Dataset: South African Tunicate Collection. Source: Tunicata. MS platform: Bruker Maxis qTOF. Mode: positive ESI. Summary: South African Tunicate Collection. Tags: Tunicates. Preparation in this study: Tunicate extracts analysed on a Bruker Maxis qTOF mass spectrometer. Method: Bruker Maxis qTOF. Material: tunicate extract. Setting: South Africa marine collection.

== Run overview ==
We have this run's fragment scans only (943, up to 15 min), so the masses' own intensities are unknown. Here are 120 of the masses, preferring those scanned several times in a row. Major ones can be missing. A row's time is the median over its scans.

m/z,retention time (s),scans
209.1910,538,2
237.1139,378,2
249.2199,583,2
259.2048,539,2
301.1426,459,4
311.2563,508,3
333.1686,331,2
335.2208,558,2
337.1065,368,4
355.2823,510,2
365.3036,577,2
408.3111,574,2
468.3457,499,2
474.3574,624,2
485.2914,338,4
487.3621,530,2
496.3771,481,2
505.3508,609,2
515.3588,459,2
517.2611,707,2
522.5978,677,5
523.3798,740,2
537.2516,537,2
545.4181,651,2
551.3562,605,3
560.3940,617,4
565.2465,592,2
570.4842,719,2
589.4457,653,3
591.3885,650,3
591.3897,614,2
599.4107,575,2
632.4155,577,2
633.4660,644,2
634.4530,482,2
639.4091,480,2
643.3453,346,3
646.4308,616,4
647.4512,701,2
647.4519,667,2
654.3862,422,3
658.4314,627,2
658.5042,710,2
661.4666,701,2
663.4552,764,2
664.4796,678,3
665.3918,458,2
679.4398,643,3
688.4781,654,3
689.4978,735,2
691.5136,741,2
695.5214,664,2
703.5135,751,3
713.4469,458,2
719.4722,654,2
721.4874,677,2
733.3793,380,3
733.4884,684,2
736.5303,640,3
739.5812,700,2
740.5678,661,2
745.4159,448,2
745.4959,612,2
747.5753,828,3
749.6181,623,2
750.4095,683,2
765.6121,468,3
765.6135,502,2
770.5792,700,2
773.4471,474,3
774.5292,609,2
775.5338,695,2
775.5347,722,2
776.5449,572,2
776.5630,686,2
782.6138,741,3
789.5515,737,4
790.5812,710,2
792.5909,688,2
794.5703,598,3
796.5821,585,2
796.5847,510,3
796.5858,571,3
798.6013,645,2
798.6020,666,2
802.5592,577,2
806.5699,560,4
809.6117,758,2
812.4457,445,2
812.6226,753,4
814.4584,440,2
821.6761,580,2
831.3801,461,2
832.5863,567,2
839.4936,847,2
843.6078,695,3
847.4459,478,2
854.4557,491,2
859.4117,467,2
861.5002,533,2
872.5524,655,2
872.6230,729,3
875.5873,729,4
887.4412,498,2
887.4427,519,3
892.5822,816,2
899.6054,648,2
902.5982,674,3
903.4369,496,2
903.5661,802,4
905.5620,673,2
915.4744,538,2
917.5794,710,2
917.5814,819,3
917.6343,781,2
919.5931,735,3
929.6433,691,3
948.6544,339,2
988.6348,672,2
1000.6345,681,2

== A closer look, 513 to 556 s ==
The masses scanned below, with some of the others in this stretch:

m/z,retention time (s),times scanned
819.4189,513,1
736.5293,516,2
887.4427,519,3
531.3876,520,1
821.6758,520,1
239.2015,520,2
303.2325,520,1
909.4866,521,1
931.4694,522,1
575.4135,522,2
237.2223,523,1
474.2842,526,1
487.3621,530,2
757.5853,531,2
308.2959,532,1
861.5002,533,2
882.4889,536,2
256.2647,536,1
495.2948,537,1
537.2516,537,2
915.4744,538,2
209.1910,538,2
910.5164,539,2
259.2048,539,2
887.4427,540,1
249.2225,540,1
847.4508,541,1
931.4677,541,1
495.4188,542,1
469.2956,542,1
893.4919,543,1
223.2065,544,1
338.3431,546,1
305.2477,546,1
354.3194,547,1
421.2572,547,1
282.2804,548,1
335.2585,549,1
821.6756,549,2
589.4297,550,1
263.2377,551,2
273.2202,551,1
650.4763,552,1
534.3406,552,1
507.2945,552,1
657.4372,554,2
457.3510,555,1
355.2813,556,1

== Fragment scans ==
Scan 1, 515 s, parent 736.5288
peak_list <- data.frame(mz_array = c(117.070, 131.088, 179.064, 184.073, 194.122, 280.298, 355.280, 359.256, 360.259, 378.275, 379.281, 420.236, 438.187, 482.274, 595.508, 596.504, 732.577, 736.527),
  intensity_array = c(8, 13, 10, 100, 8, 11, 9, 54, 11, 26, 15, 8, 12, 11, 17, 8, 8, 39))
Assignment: Tentative composition C42H75NO7P+. (p = 0.90). Class: Glycerophospholipids.
Peak formulas, by exact mass: 117.070 C9H9+; 184.073 C5H15NO4P+; 280.298 C19H38N+; 359.256 C23H35O3+; 378.275 C19H41NO4P+; 736.527 C42H75NO7P+ (precursor)

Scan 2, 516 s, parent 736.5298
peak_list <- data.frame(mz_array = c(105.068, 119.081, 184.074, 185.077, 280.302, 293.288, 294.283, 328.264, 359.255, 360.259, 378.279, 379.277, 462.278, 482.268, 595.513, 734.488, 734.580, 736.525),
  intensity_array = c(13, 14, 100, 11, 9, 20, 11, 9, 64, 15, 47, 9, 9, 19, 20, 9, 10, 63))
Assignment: Ion formula C42H75NO7P+; adduct and structure open. (p = 0.99). Class: Glycerophospholipids.
Peak formulas, by exact mass: 184.074 C5H15NO4P+; 280.302 C19H38N+; 328.264 C22H34NO+; 462.278 C26H41NO4P+; 482.268 C25H41NO6P+; 595.513 C40H67O3+; 736.525 C42H75NO7P+ (precursor)

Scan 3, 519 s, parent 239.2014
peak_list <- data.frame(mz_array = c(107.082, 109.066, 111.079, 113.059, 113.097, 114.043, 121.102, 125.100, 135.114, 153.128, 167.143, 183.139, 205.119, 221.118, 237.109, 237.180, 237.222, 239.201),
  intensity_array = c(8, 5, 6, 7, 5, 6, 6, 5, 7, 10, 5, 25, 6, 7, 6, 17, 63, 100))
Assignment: Ion formula C15H27O2+; adduct and structure open. A better scan would help confirm this.

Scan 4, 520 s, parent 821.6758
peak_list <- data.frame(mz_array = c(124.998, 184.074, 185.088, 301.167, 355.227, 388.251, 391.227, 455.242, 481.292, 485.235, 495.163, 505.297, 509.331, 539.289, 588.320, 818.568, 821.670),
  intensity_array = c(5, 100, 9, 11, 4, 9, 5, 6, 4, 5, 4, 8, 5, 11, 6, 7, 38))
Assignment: Likely the lipid PC 37:0 (C45H90NO8P, [M+NH4]+). (p = 0.74).
Peak formulas, by exact mass: 124.998 C4HN2O3+; 184.074 C5H15NO4P+; 388.251 C23H34NO4+; 481.292 C23H46O8P+; 821.670 C45H94N2O8P+ (precursor)

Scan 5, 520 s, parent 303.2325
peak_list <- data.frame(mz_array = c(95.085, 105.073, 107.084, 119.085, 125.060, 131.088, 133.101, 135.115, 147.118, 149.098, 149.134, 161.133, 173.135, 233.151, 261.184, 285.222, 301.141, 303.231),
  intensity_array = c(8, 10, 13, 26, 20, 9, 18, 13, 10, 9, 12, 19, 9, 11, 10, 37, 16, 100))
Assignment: Ion formula C20H31O2+; adduct and structure open. (p = 1.00).
Peak formulas, by exact mass: 95.085 C7H11+; 119.085 C9H11+; 125.060 C7H9O2+; 133.101 C10H13+; 147.118 C11H15+; 149.098 C10H13O+; 149.134 C11H17+; 161.133 C12H17+; 261.184 C17H25O2+ loss of C3H6; 285.222 C20H29O+ loss of H2O; 303.231 C20H31O2+ (precursor)

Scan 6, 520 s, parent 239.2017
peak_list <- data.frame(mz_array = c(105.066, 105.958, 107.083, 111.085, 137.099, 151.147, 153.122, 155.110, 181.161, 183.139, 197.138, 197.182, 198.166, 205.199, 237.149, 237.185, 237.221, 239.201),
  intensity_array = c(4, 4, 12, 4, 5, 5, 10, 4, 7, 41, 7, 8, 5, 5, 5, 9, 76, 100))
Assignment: Ion formula C15H27O2+; adduct and structure open. A better scan would help confirm this.

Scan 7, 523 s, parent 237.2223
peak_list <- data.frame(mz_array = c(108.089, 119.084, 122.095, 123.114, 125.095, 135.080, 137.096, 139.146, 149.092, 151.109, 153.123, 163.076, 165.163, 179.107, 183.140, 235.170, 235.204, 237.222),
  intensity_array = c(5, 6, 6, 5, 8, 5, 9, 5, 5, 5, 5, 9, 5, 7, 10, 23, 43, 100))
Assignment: Tentative composition C16H29O+.

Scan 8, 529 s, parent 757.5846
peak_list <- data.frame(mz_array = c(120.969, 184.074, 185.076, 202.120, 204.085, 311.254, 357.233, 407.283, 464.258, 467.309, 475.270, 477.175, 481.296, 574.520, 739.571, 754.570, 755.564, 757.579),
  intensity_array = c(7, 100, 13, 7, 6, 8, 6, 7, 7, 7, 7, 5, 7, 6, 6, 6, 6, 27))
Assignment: A weak lead: PC O-34:4, C42H78NO7P, [M+NH4]+. (p = 0.53).
Peak formulas, by exact mass: 120.969 C2H2O4P+; 184.074 C5H15NO4P+; 574.520 C37H68NO3+; 739.571 C42H80N2O6P+ loss of H2O; 757.579 C42H82N2O7P+ (precursor)

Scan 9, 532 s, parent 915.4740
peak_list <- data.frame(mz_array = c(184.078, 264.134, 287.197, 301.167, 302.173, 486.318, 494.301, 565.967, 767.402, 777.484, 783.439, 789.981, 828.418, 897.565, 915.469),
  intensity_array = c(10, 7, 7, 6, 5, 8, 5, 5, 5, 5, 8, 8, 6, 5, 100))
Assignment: Tentative composition C47H72NaO16+. This ion alone may not settle the call. (p = 0.77).
Peak formulas, by exact mass: 287.197 C17H28NaO2+; 301.167 C15H25O6+; 767.402 C41H60NaO12+; 915.469 C47H72NaO16+ (precursor)

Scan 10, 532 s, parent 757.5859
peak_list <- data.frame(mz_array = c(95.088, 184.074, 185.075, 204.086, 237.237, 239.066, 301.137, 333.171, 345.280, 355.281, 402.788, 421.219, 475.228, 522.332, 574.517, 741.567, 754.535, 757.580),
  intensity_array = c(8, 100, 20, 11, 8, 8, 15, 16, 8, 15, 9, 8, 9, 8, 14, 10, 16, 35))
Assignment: A weak lead: PC O-34:4, C42H78NO7P, [M+NH4]+. (p = 0.55).
Peak formulas, by exact mass: 184.074 C5H15NO4P+; 345.280 C23H37O2+; 757.580 C42H82N2O7P+ (precursor)

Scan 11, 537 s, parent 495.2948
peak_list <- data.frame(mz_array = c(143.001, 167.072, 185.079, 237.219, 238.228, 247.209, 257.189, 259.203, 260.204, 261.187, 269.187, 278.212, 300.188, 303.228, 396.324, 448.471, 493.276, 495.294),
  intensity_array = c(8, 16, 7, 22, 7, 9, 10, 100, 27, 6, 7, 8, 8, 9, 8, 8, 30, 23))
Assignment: Tentative composition C27H43O8+. May be an in-source fragment. Much of the strong signal is not assigned to this ion.

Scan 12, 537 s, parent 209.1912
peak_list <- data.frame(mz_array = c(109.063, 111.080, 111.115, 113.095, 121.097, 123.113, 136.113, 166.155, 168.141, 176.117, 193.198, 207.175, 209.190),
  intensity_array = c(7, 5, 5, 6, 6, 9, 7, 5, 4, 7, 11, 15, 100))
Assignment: Tentative composition C14H25O+. A better scan would help confirm this.

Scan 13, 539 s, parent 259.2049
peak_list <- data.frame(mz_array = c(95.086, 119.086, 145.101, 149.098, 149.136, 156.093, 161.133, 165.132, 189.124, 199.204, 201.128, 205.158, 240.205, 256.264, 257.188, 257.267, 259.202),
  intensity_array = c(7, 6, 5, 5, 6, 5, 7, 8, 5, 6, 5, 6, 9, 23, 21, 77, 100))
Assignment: Small ions: 161.133 C12H17+, 119.086 C9H11+, 95.086 C7H11+. No formula scored well. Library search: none.

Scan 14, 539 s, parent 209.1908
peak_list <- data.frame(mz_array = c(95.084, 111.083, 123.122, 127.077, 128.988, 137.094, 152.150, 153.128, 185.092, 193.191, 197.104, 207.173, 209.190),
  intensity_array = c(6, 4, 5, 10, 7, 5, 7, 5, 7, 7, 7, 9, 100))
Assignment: Tentative composition C14H25O+. A better scan would help confirm this.

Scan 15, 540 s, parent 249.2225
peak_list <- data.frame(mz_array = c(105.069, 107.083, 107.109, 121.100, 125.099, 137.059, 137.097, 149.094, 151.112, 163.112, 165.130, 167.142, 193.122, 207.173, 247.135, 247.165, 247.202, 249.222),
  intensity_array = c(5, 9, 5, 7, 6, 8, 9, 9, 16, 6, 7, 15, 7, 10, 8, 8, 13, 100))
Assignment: Tentative composition C17H29O+. A better scan would help confirm this.

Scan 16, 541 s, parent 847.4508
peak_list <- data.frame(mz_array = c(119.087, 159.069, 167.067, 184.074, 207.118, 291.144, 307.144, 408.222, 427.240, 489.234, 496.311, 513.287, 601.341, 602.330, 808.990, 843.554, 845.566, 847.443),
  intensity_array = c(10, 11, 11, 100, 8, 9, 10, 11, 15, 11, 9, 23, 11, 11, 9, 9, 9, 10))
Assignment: Small ions: 119.087 C9H11+. No formula scored well. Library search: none.

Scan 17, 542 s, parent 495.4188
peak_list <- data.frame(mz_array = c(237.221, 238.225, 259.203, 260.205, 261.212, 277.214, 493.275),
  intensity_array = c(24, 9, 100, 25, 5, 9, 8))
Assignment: Ion formula C32H56NaO2+; adduct and structure open. (p = 0.98).
Peak formulas, by exact mass: 259.203 C16H28NaO+; 277.214 C16H30NaO2+

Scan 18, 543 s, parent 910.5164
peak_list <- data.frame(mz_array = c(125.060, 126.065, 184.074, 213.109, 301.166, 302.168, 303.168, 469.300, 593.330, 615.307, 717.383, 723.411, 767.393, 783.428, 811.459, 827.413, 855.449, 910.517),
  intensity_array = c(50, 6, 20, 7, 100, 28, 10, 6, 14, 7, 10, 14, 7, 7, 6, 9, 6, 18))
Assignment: Ion C47H76NO16+, likely [M+NH4]+ of C47H72O16; structure open. (p = 0.74).
Peak formulas, by exact mass: 125.060 C7H9O2+; 301.166 C15H25O6+; 469.300 C22H45O10+; 593.330 C32H49O10+; 717.383 C39H57O12+; 767.393 C39H59O15+; 783.428 C44H63O12+; 811.459 C46H67O12+; 910.517 C47H76NO16+ (precursor)
Chance of each structure for C47H72O16 [M+NH4]+: mandelalide J, CCCC(=O)OC1C(C)OC(OC2CC3CC(C)C=CC=CCC4OC(CC4C)C(OC(C)=O)CC4CC(O)(C(=O)O4)C(OC(=O)CCC)CC(C2)O3)C(OC)C1OC(=O)CCC: 0.38; CCCC(=O)OC1C(C)OC(OC2CC3CC(C)C=CC=CCC4OC(CC4C)C(O)CC4CC(OC(C)=O)(C(=O)O4)C(OC(=O)CCC)CC(C2)O3)C(OC)C1OC(=O)CCC (in silico): 0.03; not listed: 0.59

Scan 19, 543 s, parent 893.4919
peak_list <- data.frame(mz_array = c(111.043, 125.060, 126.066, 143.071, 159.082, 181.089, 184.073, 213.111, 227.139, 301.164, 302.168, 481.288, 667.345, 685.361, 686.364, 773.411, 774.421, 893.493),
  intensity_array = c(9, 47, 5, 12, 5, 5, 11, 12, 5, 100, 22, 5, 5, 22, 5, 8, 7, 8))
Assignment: Comes out with scan 18, and the two masses fit one molecule, C47H72O16, as [M+NH4]+ there and [M+H]+ here. That would make the ion C47H73O16+.
Peak formulas, by exact mass: 111.043 C6H7O2+; 125.060 C7H9O2+; 143.071 C7H11O3+; 213.111 C11H17O4+; 301.164 C15H25O6+; 481.288 C37H37+; 773.411 C42H61O13+; 893.493 C47H73O16+ (precursor)
Chance of each structure for C47H72O16 [M+H]+: mandelalide J, CCCC(=O)OC1C(C)OC(OC2CC3CC(C)C=CC=CCC4OC(CC4C)C(OC(C)=O)CC4CC(O)(C(=O)O4)C(OC(=O)CCC)CC(C2)O3)C(OC)C1OC(=O)CCC: 0.17; not listed: 0.83

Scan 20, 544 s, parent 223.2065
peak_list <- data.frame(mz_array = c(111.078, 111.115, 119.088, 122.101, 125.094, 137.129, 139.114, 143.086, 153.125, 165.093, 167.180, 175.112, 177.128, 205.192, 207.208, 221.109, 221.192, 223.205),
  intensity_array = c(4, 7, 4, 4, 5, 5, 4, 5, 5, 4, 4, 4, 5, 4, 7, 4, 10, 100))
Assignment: Ion C15H27O+, likely [M+H]+ of C15H26O; structure open.

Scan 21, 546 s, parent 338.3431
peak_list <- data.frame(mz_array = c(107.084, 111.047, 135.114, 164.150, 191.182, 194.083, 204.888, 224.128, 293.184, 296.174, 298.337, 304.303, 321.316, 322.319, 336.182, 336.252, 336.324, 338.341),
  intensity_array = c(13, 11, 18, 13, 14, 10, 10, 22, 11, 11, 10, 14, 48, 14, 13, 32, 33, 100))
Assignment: Tentative composition C22H44NO+.

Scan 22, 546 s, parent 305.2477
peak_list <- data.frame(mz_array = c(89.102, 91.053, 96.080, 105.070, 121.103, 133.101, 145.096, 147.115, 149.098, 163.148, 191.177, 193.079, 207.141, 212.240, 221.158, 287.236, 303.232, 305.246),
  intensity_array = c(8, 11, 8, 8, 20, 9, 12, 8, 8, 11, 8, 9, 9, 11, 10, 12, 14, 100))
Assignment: Ion formula C20H33O2+; adduct and structure open.

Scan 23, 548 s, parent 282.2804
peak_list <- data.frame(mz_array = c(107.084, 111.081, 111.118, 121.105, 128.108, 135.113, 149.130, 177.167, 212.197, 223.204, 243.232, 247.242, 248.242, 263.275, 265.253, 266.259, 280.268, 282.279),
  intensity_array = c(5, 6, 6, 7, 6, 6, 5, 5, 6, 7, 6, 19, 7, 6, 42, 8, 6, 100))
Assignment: Ion formula C18H36NO+; adduct and structure open.

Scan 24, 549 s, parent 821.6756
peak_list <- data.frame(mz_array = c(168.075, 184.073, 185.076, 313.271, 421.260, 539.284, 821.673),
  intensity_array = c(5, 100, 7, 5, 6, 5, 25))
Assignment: Tentative composition C45H94N2O8P+. (p = 0.74). Class: Glycerophospholipids.
Peak formulas, by exact mass: 184.073 C5H15NO4P+; 821.673 C45H94N2O8P+ (precursor)

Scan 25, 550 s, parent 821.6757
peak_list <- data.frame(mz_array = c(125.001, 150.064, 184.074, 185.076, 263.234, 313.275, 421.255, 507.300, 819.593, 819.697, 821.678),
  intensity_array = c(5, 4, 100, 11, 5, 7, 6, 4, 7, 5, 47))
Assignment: Tentative composition C45H94N2O8P+. (p = 0.62).
Peak formulas, by exact mass: 125.001 C2H6O4P+; 184.074 C5H15NO4P+; 263.234 C13H31N2O3+; 313.275 C19H37O3+; 821.678 C45H94N2O8P+ (precursor)

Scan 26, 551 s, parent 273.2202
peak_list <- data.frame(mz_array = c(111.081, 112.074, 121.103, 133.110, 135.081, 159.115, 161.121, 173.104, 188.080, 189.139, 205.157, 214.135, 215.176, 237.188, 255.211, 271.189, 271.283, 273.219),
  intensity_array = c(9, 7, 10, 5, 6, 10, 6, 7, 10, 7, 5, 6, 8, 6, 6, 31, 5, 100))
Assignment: Losses from the precursor: H2O to 255.211, C5H8 to 205.157. Small ions: 121.103 C9H13+. No formula scored well. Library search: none.

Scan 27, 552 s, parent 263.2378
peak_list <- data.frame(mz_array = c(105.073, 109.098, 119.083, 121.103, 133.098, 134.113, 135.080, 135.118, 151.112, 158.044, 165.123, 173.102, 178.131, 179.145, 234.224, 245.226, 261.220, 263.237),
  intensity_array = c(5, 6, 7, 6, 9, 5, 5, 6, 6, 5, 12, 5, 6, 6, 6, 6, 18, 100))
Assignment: Tentative composition C18H31O+.

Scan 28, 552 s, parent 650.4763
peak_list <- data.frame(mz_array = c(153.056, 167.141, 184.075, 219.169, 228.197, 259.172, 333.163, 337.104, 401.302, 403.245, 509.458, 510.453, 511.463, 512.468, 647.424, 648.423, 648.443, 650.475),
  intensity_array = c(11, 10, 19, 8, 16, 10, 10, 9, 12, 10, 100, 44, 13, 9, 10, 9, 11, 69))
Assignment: Tentative composition C34H69NO8P+. (p = 0.74). Class: Glycerophospholipids.
Peak formulas, by exact mass: 153.056 C8H9O3+; 228.197 C13H26NO2+; 259.172 C17H23O2+; 403.245 C17H40O8P+; 509.458 C32H61O4+; 510.453 C31H60NO4+; 512.468 C31H62NO4+; 650.475 C34H69NO8P+ (precursor)

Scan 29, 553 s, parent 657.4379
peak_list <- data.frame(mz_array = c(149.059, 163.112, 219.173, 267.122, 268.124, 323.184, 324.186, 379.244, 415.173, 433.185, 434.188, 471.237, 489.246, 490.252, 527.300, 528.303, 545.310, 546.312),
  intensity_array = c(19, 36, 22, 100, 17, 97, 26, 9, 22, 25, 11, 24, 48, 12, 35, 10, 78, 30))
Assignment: [M+H]+ of C39H60O8; best candidate, uncertain: CC(C)(C)c1cc(CCC(=O)OCC(CO)(CO)COC(=O)CCc2cc(C(C)(C)C)c(O)c(C(C)(C)C)c2)cc(C(C)(C)C)c1O. (p = 0.58). Class: Benzene and substituted derivatives.
Peak formulas, by exact mass: 149.059 C9H9O2+; 163.112 C11H15O+; 267.122 C14H19O5+; 323.184 C18H27O5+; 415.173 C23H27O7+; 433.185 C23H29O8+; 471.237 C27H35O7+; 489.246 C27H37O8+; 527.300 C31H43O7+; 545.310 C31H45O8+
Chance of each structure for C39H60O8 [M+H]+: CC(C)(C)c1cc(CCC(=O)OCC(CO)(CO)COC(=O)CCc2cc(C(C)(C)C)c(O)c(C(C)(C)C)c2)cc(C(C)(C)C)c1O: 0.58; CC(C)(C)c1cc(CCC(=O)OCC(C)(COC(=O)CCc2cc(C(C)(C)C)c(O)c(C(C)(C)C)c2)C(O)O)cc(C(C)(C)C)c1O: 0.04; not listed: 0.38

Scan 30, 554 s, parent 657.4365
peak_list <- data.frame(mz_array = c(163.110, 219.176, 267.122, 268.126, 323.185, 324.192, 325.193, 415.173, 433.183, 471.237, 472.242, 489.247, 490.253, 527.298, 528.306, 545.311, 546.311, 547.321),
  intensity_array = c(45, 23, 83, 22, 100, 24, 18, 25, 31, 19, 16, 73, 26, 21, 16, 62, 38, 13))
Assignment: [M+H]+ of C39H60O8; best candidate, uncertain: CC(C)(C)c1cc(CCC(=O)OCC(CO)(CO)COC(=O)CCc2cc(C(C)(C)C)c(O)c(C(C)(C)C)c2)cc(C(C)(C)C)c1O. (p = 0.57). Class: Benzene and substituted derivatives.
Peak formulas, by exact mass: 219.176 C15H23O+; 267.122 C14H19O5+; 323.185 C18H27O5+; 325.193 C25H25+; 415.173 C23H27O7+; 433.183 C23H29O8+; 471.237 C27H35O7+; 489.247 C27H37O8+; 527.298 C31H43O7+; 545.311 C31H45O8+
Chance of each structure for C39H60O8 [M+H]+: CC(C)(C)c1cc(CCC(=O)OCC(CO)(CO)COC(=O)CCc2cc(C(C)(C)C)c(O)c(C(C)(C)C)c2)cc(C(C)(C)C)c1O: 0.57; CC(C)(C)c1cc(CCC(=O)OCC(C)(COC(=O)CCc2cc(C(C)(C)C)c(O)c(C(C)(C)C)c2)C(O)O)cc(C(C)(C)C)c1O: 0.04; not listed: 0.39

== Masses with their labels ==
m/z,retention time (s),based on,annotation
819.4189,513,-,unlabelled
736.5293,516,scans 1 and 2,tentatively C42H75NO7P+
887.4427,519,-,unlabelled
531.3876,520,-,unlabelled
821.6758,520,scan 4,"likely PC 37:0, C45H90NO8P [M+NH4]+"
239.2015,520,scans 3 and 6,probably C15H27O2+
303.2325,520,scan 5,C20H31O2+
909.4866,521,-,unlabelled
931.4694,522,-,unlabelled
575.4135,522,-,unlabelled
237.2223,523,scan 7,tentatively C16H29O+
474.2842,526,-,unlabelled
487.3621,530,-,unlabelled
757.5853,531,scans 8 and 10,"tentatively PC O-34:4, C42H78NO7P [M+NH4]+"
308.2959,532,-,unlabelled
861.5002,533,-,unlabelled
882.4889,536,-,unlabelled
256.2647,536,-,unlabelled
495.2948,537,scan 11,tentatively C27H43O8+ (the spectrum may be mixed)
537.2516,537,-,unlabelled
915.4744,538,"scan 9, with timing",probably [M+Na]+ of the molecule that gives 910.5164 (C47H72O16)
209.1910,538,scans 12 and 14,tentatively C14H25O+
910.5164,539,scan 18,probably C47H72O16 [M+NH4]+
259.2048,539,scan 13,unlabelled
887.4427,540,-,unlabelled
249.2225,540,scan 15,tentatively C17H29O+
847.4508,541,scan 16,unlabelled
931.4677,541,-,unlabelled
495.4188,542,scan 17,C32H56NaO2+
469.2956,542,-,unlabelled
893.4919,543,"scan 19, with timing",probably [M+H]+ of the molecule that gives 910.5164 (C47H72O16)
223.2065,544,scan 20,probably C15H26O [M+H]+
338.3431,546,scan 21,tentatively C22H44NO+
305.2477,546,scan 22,probably C20H33O2+
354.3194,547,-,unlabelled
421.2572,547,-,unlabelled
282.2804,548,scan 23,probably C18H36NO+
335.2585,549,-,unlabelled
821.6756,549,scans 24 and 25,tentatively C45H94N2O8P+
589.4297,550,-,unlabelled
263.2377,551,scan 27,tentatively C18H31O+
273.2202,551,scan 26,unlabelled
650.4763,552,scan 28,tentatively C34H69NO8P+
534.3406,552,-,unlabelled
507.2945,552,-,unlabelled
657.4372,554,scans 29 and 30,"tentatively CC(C)(C)c1cc(CCC(=O)OCC(CO)(CO)COC(=O)CCc2cc(C(C)(C)C)c(O)c(C(C)(C)C)c2)cc(C(C)(C)C)c1O, C39H60O8 [M+H]+, usually a lab contaminant"
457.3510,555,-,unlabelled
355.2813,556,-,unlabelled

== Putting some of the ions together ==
- At 539 s, 3 masses probably come from one molecule, C47H72O16: 910.5164 [M+NH4]+, 893.4919 [M+H]+ and 915.4744 [M+Na]+.